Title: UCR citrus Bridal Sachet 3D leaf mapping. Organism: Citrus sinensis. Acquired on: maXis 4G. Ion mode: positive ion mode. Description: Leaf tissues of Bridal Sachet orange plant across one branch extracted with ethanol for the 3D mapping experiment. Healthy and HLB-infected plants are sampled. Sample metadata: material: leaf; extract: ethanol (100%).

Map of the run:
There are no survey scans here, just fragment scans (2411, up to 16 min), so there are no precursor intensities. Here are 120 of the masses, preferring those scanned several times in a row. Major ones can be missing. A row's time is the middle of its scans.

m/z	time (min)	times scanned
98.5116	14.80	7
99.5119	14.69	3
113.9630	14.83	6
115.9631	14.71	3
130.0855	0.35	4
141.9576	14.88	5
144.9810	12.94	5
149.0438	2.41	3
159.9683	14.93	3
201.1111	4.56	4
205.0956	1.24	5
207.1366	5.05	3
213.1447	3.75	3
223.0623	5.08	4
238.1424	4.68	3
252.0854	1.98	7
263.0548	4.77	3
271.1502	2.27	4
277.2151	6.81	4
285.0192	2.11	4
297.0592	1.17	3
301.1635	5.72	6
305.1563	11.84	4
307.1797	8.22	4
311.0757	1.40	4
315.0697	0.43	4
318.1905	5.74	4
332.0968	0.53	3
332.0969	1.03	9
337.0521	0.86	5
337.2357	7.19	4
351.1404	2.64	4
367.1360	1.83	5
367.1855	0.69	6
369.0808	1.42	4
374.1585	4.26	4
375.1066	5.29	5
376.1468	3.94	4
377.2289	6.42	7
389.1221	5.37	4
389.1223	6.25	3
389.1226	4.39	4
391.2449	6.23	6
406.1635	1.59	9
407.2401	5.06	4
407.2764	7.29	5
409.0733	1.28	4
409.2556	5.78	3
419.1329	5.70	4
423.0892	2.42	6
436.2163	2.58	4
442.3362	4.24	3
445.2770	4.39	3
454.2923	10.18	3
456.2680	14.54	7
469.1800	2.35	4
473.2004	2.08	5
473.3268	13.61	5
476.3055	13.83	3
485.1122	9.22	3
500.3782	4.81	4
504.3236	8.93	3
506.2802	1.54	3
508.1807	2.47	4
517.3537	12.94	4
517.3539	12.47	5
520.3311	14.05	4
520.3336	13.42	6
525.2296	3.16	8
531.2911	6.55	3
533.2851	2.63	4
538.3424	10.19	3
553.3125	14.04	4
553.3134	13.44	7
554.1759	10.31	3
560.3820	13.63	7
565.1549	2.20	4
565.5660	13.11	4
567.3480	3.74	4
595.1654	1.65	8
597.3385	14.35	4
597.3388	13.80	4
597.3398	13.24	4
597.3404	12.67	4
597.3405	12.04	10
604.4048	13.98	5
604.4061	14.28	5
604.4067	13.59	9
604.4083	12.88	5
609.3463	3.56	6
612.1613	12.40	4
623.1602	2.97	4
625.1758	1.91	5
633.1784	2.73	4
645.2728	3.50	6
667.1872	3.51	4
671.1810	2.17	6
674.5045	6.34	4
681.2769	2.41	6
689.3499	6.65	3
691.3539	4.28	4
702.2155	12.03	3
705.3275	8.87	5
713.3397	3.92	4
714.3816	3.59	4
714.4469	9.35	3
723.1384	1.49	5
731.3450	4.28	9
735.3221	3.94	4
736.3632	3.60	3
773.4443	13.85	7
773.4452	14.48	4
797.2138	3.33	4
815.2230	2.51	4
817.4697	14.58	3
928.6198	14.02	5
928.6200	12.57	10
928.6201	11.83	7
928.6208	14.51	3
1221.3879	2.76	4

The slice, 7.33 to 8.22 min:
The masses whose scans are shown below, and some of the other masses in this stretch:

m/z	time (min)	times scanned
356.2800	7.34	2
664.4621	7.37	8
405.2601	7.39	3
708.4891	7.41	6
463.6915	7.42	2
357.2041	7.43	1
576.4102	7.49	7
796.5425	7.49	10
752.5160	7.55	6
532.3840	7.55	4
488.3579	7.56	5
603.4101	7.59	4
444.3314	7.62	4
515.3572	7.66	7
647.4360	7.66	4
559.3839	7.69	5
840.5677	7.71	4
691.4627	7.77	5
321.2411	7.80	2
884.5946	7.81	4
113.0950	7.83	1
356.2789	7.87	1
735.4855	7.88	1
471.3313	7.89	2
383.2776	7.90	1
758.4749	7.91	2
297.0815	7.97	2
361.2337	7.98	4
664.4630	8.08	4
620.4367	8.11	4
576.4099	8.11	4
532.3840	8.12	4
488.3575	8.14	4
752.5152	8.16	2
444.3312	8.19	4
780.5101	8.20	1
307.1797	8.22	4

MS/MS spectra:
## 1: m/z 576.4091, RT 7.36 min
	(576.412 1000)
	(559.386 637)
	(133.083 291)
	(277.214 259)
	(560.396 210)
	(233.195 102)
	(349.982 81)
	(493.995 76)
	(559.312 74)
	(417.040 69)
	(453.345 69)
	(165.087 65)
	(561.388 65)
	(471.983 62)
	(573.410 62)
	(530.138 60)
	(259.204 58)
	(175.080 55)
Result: Ion formula C30H58NO9+; adduct and structure open. This scan alone may not settle the call.

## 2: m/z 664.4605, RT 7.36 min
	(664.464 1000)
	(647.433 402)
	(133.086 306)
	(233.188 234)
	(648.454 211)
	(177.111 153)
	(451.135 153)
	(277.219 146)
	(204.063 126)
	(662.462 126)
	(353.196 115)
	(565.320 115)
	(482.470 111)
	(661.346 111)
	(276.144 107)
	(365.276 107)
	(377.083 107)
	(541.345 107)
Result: Ion formula probably C34H66NO11+. This scan alone may not settle the call.
Assigned peaks:
133.086: C6H13O3+
177.111: C8H17O4+
204.063: C11H10NO3+
233.188: C16H25O+
276.144: C12H22NO6+
353.196: C19H29O6+
647.433: C34H63O11+

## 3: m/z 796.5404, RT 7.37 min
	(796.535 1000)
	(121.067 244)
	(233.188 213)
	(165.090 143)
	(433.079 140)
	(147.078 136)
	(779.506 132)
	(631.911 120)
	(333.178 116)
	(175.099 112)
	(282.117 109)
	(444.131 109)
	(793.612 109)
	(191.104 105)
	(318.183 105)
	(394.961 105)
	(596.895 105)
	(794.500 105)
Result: Ion formula C40H78NO14+; adduct and structure open. This scan alone may not settle the call.

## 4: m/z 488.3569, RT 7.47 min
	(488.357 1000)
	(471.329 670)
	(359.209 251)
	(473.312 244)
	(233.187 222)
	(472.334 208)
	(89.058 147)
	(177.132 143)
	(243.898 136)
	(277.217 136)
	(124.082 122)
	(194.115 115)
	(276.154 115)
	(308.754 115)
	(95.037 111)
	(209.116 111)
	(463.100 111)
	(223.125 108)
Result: Ion formula C26H50NO7+; adduct and structure open. This scan alone may not settle the call.

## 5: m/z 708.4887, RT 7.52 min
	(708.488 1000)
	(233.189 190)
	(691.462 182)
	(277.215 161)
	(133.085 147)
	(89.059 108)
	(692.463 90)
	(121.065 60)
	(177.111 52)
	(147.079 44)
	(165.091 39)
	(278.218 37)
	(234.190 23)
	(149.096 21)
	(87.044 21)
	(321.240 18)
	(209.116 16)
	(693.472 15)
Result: [M+NH4]+ of C36H66O12; best candidate, uncertain: Octoxynol-11, CC(C)(C)CC(C)(C)c1ccc(OCCOCCOCCOCCOCCOCCOCCOCCOCCOCCOCCO)cc1.
Candidates for C36H66O12 [M+NH4]+, with the chance of each:
Octoxynol-11, CC(C)(C)CC(C)(C)c1ccc(OCCOCCOCCOCCOCCOCCOCCOCCOCCOCCOCCO)cc1, p=0.52
CCCCCCCCc1ccc(OCCOCCOCCOCCOCCOCCOCCOCCOCCOCCOCCO)cc1, p=0.11
none of these, p=0.37
Assigned peaks:
87.044: C4H7O2+
89.059: C4H9O2+
121.065: C8H9O+
133.085: C6H13O3+
147.079: C10H11O+
149.096: C10H13O+
165.091: C10H13O2+
177.111: C8H17O4+
209.116: C12H17O3+
233.189: C16H25O+
277.215: C18H29O2+
321.240: C20H33O3+
691.462: C36H67O12+
708.488: precursor

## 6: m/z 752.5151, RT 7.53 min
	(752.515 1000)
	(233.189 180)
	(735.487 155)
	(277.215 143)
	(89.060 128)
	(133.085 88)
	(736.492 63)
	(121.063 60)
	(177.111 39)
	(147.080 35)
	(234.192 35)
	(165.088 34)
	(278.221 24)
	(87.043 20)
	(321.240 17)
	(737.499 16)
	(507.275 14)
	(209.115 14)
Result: Tentatively CC(C)(C)CC(C)(C)c1ccc(OCCOCCOCCOCCOCCOCCOCCOCCOCCOCCOCCOCCO)cc1 or a related isomer (C38H70O13, [M+NH4]+).
Candidates for C38H70O13 [M+NH4]+, with the chance of each:
CC(C)(C)CC(C)(C)c1ccc(OCCOCCOCCOCCOCCOCCOCCOCCOCCOCCOCCOCCO)cc1, p=0.29
CCCCCCCCc1ccc(OCCOCCOCCOCCOCCOCCOCCOCCOCCOCCOCCOCCO)cc1, p=0.12
none of these, p=0.59
Assigned peaks:
87.043: C4H7O2+
89.060: C4H9O2+
121.063: C8H9O+
133.085: C6H13O3+
147.080: C10H11O+
177.111: C8H17O4+
209.115: C12H17O3+
233.189: C16H25O+
277.215: C18H29O2+
321.240: C20H33O3+
507.275: C24H43O11+
735.487: C38H71O13+
752.515: precursor

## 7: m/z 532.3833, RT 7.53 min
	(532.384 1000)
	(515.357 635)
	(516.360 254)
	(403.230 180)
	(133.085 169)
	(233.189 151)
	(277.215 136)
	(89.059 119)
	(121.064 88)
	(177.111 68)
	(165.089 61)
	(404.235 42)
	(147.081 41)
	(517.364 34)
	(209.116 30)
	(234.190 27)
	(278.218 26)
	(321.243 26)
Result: Likely CC(C)(C)CC(C)(C)c1ccc(OCCOCCOCCOCCOCCOCCOCCO)cc1 (C28H50O8, [M+NH4]+).
Candidates for C28H50O8 [M+NH4]+, with the chance of each:
CC(C)(C)CC(C)(C)c1ccc(OCCOCCOCCOCCOCCOCCOCCO)cc1, p=0.76
CCCCCC(C)(C)c1ccc(OCCOCCOCCOCCOCCOCCOCCO)cc1, p=0.04
none of these, p=0.20
Assigned peaks:
121.064: C8H9O+
147.081: C10H11O+
165.089: C10H13O2+
209.116: C12H17O3+
233.189: C16H25O+
277.215: C18H29O2+
403.230: C20H35O8+
515.357: C28H51O8+
532.384: precursor

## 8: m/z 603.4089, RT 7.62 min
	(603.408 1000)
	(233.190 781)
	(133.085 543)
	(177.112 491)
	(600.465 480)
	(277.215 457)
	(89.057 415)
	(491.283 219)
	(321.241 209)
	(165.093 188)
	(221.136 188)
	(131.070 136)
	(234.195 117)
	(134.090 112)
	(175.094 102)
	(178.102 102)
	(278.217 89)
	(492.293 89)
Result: Ion formula probably C32H59O10+.
Candidates for C32H58O10 [M+H]+, with the chance of each:
Igepal CA, CC(C)(C)CC(C)(C)c1ccc(OCCOCCOCCOCCOCCOCCOCCOCCOCCO)cc1, p=0.15
CCCCCCCCc1ccc(OCCOCCOCCOCCOCCOCCOCCOCCOCCO)cc1, p=0.08
CC(C)CCCCCc1ccc(OCCOCCOCCOCCOCCOCCOCCOCCOCCO)cc1, p=0.03
none of these, p=0.74
Assigned peaks:
131.070: C6H11O3+
133.085: C6H13O3+
177.112: C8H17O4+
221.136: C10H21O5+
233.190: C16H25O+
277.215: C18H29O2+
321.241: C20H33O3+
491.283: C24H43O10+
603.408: precursor

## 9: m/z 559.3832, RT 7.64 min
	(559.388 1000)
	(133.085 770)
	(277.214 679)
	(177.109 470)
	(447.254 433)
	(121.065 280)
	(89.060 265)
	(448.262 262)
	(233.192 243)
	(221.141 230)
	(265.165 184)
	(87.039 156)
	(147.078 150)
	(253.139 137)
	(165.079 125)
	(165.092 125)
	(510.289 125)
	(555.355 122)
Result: Fragments with one fitting formula: 89.060 C4H9O2+. No formula scored well. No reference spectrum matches.

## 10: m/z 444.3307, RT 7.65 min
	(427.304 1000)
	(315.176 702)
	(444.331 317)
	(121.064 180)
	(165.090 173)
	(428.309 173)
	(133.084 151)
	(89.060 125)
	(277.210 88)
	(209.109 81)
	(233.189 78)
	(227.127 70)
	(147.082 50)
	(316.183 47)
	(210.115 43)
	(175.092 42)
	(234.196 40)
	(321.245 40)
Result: Likely CC(C)(C)CC(C)(C)c1ccc(OCCOCCOCCOCCOCCO)cc1 (C24H42O6, [M+NH4]+).
Candidates for C24H42O6 [M+NH4]+, with the chance of each:
CC(C)(C)CC(C)(C)c1ccc(OCCOCCOCCOCCOCCO)cc1, p=0.73
CCCCCC(C)(C)c1ccc(OCCOCCOCCOCCOCCO)cc1, p=0.05
none of these, p=0.22
Assigned peaks:
121.064: C8H9O+
165.090: C10H13O2+
227.127: C12H19O4+
233.189: C16H25O+
315.176: C16H27O6+
427.304: C24H43O6+
444.331: precursor

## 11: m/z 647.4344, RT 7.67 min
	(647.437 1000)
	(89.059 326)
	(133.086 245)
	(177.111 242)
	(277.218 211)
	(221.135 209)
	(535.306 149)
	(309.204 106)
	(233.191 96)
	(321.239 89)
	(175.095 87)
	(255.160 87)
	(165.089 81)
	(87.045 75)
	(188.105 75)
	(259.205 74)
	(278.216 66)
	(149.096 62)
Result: Ion formula probably C34H63O11+. This scan alone may not settle the call.
Candidates for C34H62O11 [M+H]+, with the chance of each:
Oxtoxynol-10, CC(C)(C)CC(C)(C)c1ccc(OCCOCCOCCOCCOCCOCCOCCOCCOCCOCCO)cc1, p=0.14
CC(C)(C)c1ccc(OCCOCCOCCOCCOCCOCCOCCOCCOCCOCCO)c(C(C)(C)C)c1, p=0.10
CCCCCCCCc1ccc(OCCOCCOCCOCCOCCOCCOCCOCCOCCOCCO)cc1, p=0.03
CC(C)CCCCCc1ccc(OCCOCCOCCOCCOCCOCCOCCOCCOCCOCCO)cc1, p=0.03
CCCCCCCCc1ccc(C(O)COCCOCCOCCOCCOCCOCCOCCOCCOCCO)cc1, p=0.03
none of these, p=0.67
Assigned peaks:
87.045: C4H7O2+
89.059: C4H9O2+
133.086: C6H13O3+
149.096: C10H13O+
165.089: C10H13O2+
175.095: C8H15O4+
177.111: C8H17O4+
233.191: C16H25O+
255.160: C14H23O4+
259.205: C18H27O+
309.204: C18H29O4+
321.239: C20H33O3+
535.306: C26H47O11+
647.437: precursor

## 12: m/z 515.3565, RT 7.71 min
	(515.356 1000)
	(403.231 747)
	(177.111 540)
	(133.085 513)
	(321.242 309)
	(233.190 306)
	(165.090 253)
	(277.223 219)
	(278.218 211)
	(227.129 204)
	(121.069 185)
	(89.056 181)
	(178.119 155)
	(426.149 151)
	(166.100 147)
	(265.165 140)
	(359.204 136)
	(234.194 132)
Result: Ion formula probably C28H51O8+. This scan alone may not settle the call.
Candidates for C28H50O8 [M+H]+, with the chance of each:
CCCCCCCCc1ccc(OCCOCCOCCOCCOCCOCCOCCO)cc1, p=0.16
CC(C)(C)CC(C)(C)c1ccc(OCCOCCOCCOCCOCCOCCOCCO)cc1, p=0.15
CCCCCC(C)(C)c1ccc(OCCOCCOCCOCCOCCOCCOCCO)cc1, p=0.07
CCCCCCCCc1ccc(C(O)COCCOCCOCCOCCOCCOCCO)cc1, p=0.04
CCCCCCCCc1ccccc1OCCOCCOCCOCCOCCOCCOCCO, p=0.03
none of these, p=0.55
Assigned peaks:
165.090: C10H13O2+
233.190: C16H25O+
265.165: C12H25O6+
321.242: C20H33O3+
359.204: C18H31O7+
403.231: C20H35O8+
515.356: precursor

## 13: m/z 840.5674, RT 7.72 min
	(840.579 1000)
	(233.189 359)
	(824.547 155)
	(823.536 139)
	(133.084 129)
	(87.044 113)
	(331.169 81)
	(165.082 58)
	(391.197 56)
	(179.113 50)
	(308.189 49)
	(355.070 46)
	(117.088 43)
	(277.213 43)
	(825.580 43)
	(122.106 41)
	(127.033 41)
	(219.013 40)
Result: Likely formula C42H78O15 ([M+NH4]+, ion C42H82NO15+). This scan alone may not settle the call.
Candidates for C42H78O15 [M+NH4]+, with the chance of each:
Triton X-100.14, CC(C)(C)CC(C)(C)c1ccc(OCCOCCOCCOCCOCCOCCOCCOCCOCCOCCOCCOCCOCCOCCO)cc1, p=0.30
CCCCCCCCc1ccc(OCCOCCOCCOCCOCCOCCOCCOCCOCCOCCOCCOCCOCCOCCO)cc1, p=0.09
none of these, p=0.61
Assigned peaks:
87.044: C4H7O2+
133.084: C6H13O3+
219.013: C7H7O8+
233.189: C16H25O+
277.213: C18H29O2+
331.169: C23H23O2+
391.197: C18H31O9+
823.536: C42H79O15+

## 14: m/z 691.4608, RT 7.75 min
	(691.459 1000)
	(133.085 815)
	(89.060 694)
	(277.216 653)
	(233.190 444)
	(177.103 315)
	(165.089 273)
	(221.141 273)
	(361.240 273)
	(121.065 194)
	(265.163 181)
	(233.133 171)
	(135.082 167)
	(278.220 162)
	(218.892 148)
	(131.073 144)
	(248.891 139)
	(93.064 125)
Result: Ion formula probably C36H67O12+.
Candidates for C36H66O12 [M+H]+, with the chance of each:
Octoxynol-11, CC(C)(C)CC(C)(C)c1ccc(OCCOCCOCCOCCOCCOCCOCCOCCOCCOCCOCCO)cc1, p=0.20
CCCCCCCCc1ccc(OCCOCCOCCOCCOCCOCCOCCOCCOCCOCCOCCO)cc1, p=0.17
none of these, p=0.63
Assigned peaks:
89.060: C4H9O2+
121.065: C8H9O+
133.085: C6H13O3+
233.133: C18H17+
233.190: C16H25O+
265.163: C12H25O6+
277.216: C18H29O2+
691.459: precursor

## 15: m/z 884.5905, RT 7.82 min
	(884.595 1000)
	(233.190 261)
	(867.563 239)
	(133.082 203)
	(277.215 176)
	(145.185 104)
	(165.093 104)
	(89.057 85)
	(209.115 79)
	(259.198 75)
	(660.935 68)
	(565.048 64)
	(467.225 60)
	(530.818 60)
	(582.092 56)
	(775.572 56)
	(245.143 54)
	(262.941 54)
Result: Losses from the precursor: NH3 to 867.563. No formula scored well. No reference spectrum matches.

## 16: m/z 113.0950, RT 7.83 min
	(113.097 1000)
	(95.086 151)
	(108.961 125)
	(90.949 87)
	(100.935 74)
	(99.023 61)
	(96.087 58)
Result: Ion formula probably C7H13O+. This scan alone may not settle the call.

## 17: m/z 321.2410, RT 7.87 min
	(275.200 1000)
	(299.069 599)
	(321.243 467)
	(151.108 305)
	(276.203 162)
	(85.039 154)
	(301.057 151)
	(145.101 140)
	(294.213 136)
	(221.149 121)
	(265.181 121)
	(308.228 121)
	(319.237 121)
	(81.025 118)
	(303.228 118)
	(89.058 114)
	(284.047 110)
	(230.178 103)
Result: Ion formula probably C20H33O3+.

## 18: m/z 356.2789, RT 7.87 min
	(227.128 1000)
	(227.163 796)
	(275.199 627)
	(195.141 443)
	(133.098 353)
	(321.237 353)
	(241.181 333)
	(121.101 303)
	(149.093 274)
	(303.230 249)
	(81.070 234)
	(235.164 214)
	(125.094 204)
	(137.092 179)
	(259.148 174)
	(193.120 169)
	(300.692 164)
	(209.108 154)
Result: Ion formula probably C20H38NO4+.

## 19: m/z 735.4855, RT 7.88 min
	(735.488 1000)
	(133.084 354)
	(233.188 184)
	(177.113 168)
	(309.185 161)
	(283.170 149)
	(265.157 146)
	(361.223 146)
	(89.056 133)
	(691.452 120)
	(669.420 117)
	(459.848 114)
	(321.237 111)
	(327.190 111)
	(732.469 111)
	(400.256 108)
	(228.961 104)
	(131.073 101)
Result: Ion formula probably C38H71O13+. This scan alone may not settle the call.

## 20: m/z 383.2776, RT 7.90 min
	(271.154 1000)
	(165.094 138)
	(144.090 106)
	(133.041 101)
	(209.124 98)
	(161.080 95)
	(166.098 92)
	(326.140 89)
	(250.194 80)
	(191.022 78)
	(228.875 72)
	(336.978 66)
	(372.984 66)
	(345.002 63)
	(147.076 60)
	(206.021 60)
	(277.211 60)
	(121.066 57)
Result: Likely formula C22H38O5 ([M+H]+, ion C22H39O5+). This scan alone may not settle the call.
Assigned peaks:
161.080: C7H13O4+
271.154: C14H23O5+

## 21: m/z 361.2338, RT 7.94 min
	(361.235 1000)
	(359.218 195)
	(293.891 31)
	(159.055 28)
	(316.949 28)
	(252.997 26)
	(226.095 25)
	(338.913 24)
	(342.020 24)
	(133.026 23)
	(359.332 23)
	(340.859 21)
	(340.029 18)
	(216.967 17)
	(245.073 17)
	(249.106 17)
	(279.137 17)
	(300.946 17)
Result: Ion formula probably C20H34NaO4+. This scan alone may not settle the call.

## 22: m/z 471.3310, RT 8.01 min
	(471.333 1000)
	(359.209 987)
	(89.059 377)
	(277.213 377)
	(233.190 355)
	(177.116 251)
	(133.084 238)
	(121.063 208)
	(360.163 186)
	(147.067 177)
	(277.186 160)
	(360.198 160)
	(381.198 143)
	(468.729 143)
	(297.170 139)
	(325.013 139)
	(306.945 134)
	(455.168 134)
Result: Ion formula probably C26H47O7+.

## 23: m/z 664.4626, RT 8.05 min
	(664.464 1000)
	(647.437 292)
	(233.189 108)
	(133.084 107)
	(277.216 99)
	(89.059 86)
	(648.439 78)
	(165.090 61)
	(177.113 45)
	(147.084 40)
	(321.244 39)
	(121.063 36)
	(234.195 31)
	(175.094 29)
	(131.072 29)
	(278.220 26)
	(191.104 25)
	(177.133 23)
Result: [M+NH4]+ of C34H62O11; best candidate, uncertain: Oxtoxynol-10, CC(C)(C)CC(C)(C)c1ccc(OCCOCCOCCOCCOCCOCCOCCOCCOCCOCCO)cc1.
Candidates for C34H62O11 [M+NH4]+, with the chance of each:
Oxtoxynol-10, CC(C)(C)CC(C)(C)c1ccc(OCCOCCOCCOCCOCCOCCOCCOCCOCCOCCO)cc1, p=0.58
CCCCCCCCc1ccc(OCCOCCOCCOCCOCCOCCOCCOCCOCCOCCO)cc1, p=0.10
CCCCCC(C)(C)c1ccc(OCCOCCOCCOCCOCCOCCOCCOCCOCCOCCO)cc1, p=0.04
none of these, p=0.28
Assigned peaks:
89.059: C4H9O2+
121.063: C8H9O+
133.084: C6H13O3+
165.090: C10H13O2+
177.113: C8H17O4+
233.189: C16H25O+
277.216: C18H29O2+
647.437: C34H63O11+
664.464: precursor

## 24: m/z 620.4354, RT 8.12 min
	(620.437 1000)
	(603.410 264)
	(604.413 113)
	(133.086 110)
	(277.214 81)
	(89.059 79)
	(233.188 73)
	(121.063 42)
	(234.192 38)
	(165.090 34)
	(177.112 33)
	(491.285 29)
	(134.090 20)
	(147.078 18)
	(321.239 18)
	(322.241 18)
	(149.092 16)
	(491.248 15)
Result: [M+NH4]+ of C32H58O10; best candidate, uncertain: Igepal CA, CC(C)(C)CC(C)(C)c1ccc(OCCOCCOCCOCCOCCOCCOCCOCCOCCO)cc1. Class: Benzene and substituted derivatives.
Candidates for C32H58O10 [M+NH4]+, with the chance of each:
Igepal CA, CC(C)(C)CC(C)(C)c1ccc(OCCOCCOCCOCCOCCOCCOCCOCCOCCO)cc1, p=0.58
CCCCCCCCc1ccc(OCCOCCOCCOCCOCCOCCOCCOCCOCCO)cc1, p=0.13
none of these, p=0.29
Assigned peaks:
89.059: C4H9O2+
121.063: C8H9O+
133.086: C6H13O3+
165.090: C10H13O2+
177.112: C8H17O4+
233.188: C16H25O+
277.214: C18H29O2+
321.239: C20H33O3+
491.285: C24H43O10+
603.410: C32H59O10+
620.437: precursor

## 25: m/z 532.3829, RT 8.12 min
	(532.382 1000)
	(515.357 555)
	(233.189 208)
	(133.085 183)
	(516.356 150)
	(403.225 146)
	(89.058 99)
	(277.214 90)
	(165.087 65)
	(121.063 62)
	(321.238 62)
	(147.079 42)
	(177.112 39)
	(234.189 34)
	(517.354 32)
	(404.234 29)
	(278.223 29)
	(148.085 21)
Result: Likely CC(C)(C)CC(C)(C)c1ccc(OCCOCCOCCOCCOCCOCCOCCO)cc1 (C28H50O8, [M+NH4]+).
Candidates for C28H50O8 [M+NH4]+, with the chance of each:
CC(C)(C)CC(C)(C)c1ccc(OCCOCCOCCOCCOCCOCCOCCO)cc1, p=0.75
CCCCCC(C)(C)c1ccc(OCCOCCOCCOCCOCCOCCOCCO)cc1, p=0.04
none of these, p=0.21
Assigned peaks:
121.063: C8H9O+
147.079: C10H11O+
233.189: C16H25O+
277.214: C18H29O2+
515.357: C28H51O8+
532.382: precursor

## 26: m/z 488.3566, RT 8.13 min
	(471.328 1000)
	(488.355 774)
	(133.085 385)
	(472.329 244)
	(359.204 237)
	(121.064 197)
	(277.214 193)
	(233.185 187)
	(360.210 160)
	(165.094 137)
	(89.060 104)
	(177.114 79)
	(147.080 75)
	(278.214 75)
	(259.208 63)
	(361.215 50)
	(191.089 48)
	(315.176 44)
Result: Likely CC(C)(C)CC(C)(C)c1ccc(OCCOCCOCCOCCOCCOCCO)cc1 (C26H46O7, [M+NH4]+). Class: Benzene and substituted derivatives.
Candidates for C26H46O7 [M+NH4]+, with the chance of each:
CC(C)(C)CC(C)(C)c1ccc(OCCOCCOCCOCCOCCOCCO)cc1, p=0.75
none of these, p=0.25
Assigned peaks:
121.064: C8H9O+
147.080: C10H11O+
191.089: C8H15O5+
315.176: C16H27O6+
359.204: C18H31O7+
471.328: C26H47O7+
488.355: precursor

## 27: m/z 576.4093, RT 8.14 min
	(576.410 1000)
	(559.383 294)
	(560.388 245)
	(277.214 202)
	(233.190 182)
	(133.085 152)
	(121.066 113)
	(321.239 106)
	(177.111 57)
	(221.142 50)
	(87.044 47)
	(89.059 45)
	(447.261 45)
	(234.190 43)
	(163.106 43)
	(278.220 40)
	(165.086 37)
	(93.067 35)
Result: Likely Anapoe-X-114, CC(C)(C)CC(C)(C)c1ccc(OCCOCCOCCOCCOCCOCCOCCOCCO)cc1 (C30H54O9, [M+NH4]+).
Candidates for C30H54O9 [M+NH4]+, with the chance of each:
Anapoe-X-114, CC(C)(C)CC(C)(C)c1ccc(OCCOCCOCCOCCOCCOCCOCCOCCO)cc1, p=0.71
CCCCCCCCc1ccc(OCCOCCOCCOCCOCCOCCOCCOCCO)cc1, p=0.04
none of these, p=0.25
Assigned peaks:
87.044: C4H7O2+
89.059: C4H9O2+
121.066: C8H9O+
133.085: C6H13O3+
177.111: C8H17O4+
233.190: C16H25O+
277.214: C18H29O2+
447.261: C22H39O9+
559.383: C30H55O9+
576.410: precursor

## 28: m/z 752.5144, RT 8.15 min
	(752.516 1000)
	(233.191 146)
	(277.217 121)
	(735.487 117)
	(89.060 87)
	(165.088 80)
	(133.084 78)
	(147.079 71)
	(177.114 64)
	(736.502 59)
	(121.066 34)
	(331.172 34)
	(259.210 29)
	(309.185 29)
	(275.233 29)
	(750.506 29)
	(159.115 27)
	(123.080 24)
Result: Ion formula probably C38H74NO13+.
Candidates for C38H70O13 [M+NH4]+, with the chance of each:
CCCCCCCCc1ccc(OCCOCCOCCOCCOCCOCCOCCOCCOCCOCCOCCOCCO)cc1, p=0.10
CC(C)(C)CC(C)(C)c1ccc(OCCOCCOCCOCCOCCOCCOCCOCCOCCOCCOCCOCCO)cc1, p=0.03
none of these, p=0.87
Assigned peaks:
89.060: C4H9O2+
123.080: C8H11O+
147.079: C10H11O+
159.115: C12H15+
233.191: C16H25O+
275.233: C19H31O+
277.217: C18H29O2+
309.185: C21H25O2+
331.172: C16H27O7+
735.487: C38H71O13+
752.516: precursor

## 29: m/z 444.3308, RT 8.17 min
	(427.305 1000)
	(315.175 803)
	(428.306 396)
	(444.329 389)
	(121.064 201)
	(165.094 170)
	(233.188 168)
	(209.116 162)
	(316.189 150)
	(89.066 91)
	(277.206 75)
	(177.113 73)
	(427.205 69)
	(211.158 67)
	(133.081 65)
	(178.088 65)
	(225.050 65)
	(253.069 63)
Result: Likely CC(C)(C)CC(C)(C)c1ccc(OCCOCCOCCOCCOCCO)cc1 (C24H42O6, [M+NH4]+). This scan alone may not settle the call.
Candidates for C24H42O6 [M+NH4]+, with the chance of each:
CC(C)(C)CC(C)(C)c1ccc(OCCOCCOCCOCCOCCO)cc1, p=0.72
none of these, p=0.28
Assigned peaks:
121.064: C8H9O+
209.116: C12H17O3+
233.188: C16H25O+
427.305: C24H43O6+
444.329: precursor

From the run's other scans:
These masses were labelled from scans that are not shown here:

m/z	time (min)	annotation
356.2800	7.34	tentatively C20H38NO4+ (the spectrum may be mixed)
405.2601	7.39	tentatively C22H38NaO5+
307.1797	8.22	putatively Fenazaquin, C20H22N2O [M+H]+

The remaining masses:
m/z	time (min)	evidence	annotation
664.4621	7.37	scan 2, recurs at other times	tentatively C34H66NO11+ (perhaps background, or a peak's tail)
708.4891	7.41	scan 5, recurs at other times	tentatively Octoxynol-11, C36H66O12 [M+NH4]+, usually a lab contaminant (perhaps background, or a peak's tail)
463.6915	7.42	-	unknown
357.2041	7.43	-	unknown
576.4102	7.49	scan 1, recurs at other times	probably C30H58NO9+ (perhaps background, or a peak's tail)
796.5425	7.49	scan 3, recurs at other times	probably C40H78NO14+ (perhaps background, or a peak's tail)
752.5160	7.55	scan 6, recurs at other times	tentatively CC(C)(C)CC(C)(C)c1ccc(OCCOCCOCCOCCOCCOCCOCCOCCOCCOCCOCCOCCO)cc1 or an isomer, C38H70O13 [M+NH4]+, usually a lab contaminant (perhaps background, or a peak's tail)
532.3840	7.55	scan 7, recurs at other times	likely CC(C)(C)CC(C)(C)c1ccc(OCCOCCOCCOCCOCCOCCOCCO)cc1, C28H50O8 [M+NH4]+, usually a lab contaminant (perhaps background, or a peak's tail)
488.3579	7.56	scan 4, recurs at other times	probably C26H50NO7+ (perhaps background, or a peak's tail)
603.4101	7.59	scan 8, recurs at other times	tentatively C32H59O10+ (perhaps background, or a peak's tail)
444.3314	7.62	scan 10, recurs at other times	likely CC(C)(C)CC(C)(C)c1ccc(OCCOCCOCCOCCOCCO)cc1, C24H42O6 [M+NH4]+, usually a lab contaminant (perhaps background, or a peak's tail)
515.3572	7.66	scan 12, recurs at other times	tentatively C28H51O8+ (perhaps background, or a peak's tail)
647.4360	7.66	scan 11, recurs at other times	tentatively C34H63O11+ (perhaps background, or a peak's tail)
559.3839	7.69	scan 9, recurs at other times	unknown (perhaps background, or a peak's tail)
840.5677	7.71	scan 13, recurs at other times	probably C42H78O15 [M+NH4]+ (perhaps background, or a peak's tail)
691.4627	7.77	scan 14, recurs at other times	tentatively C36H67O12+ (perhaps background, or a peak's tail)
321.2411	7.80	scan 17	tentatively C20H33O3+
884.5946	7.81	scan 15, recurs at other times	unknown (perhaps background, or a peak's tail)
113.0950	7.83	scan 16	tentatively C7H13O+
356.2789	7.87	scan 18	tentatively C20H38NO4+
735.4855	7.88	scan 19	tentatively C38H71O13+
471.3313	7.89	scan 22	tentatively C26H47O7+
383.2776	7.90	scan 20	probably C22H38O5 [M+H]+
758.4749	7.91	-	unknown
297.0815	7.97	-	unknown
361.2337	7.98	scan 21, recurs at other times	tentatively C20H34NaO4+ (perhaps background, or a peak's tail)
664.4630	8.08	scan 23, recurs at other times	tentatively Oxtoxynol-10, C34H62O11 [M+NH4]+, usually a lab contaminant (perhaps background, or a peak's tail)
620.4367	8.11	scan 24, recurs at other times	tentatively Igepal CA, C32H58O10 [M+NH4]+, usually a lab contaminant (perhaps background, or a peak's tail)
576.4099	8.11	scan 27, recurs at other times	likely Anapoe-X-114, C30H54O9 [M+NH4]+, usually a lab contaminant (perhaps background, or a peak's tail)
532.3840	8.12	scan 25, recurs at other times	likely CC(C)(C)CC(C)(C)c1ccc(OCCOCCOCCOCCOCCOCCOCCO)cc1, C28H50O8 [M+NH4]+, usually a lab contaminant (perhaps background, or a peak's tail)
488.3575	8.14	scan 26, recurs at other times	likely CC(C)(C)CC(C)(C)c1ccc(OCCOCCOCCOCCOCCOCCO)cc1, C26H46O7 [M+NH4]+, usually a lab contaminant (perhaps background, or a peak's tail)
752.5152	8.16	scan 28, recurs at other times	tentatively C38H74NO13+ (perhaps background, or a peak's tail)
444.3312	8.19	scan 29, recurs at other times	likely CC(C)(C)CC(C)(C)c1ccc(OCCOCCOCCOCCOCCO)cc1, C24H42O6 [M+NH4]+, usually a lab contaminant (perhaps background, or a peak's tail)
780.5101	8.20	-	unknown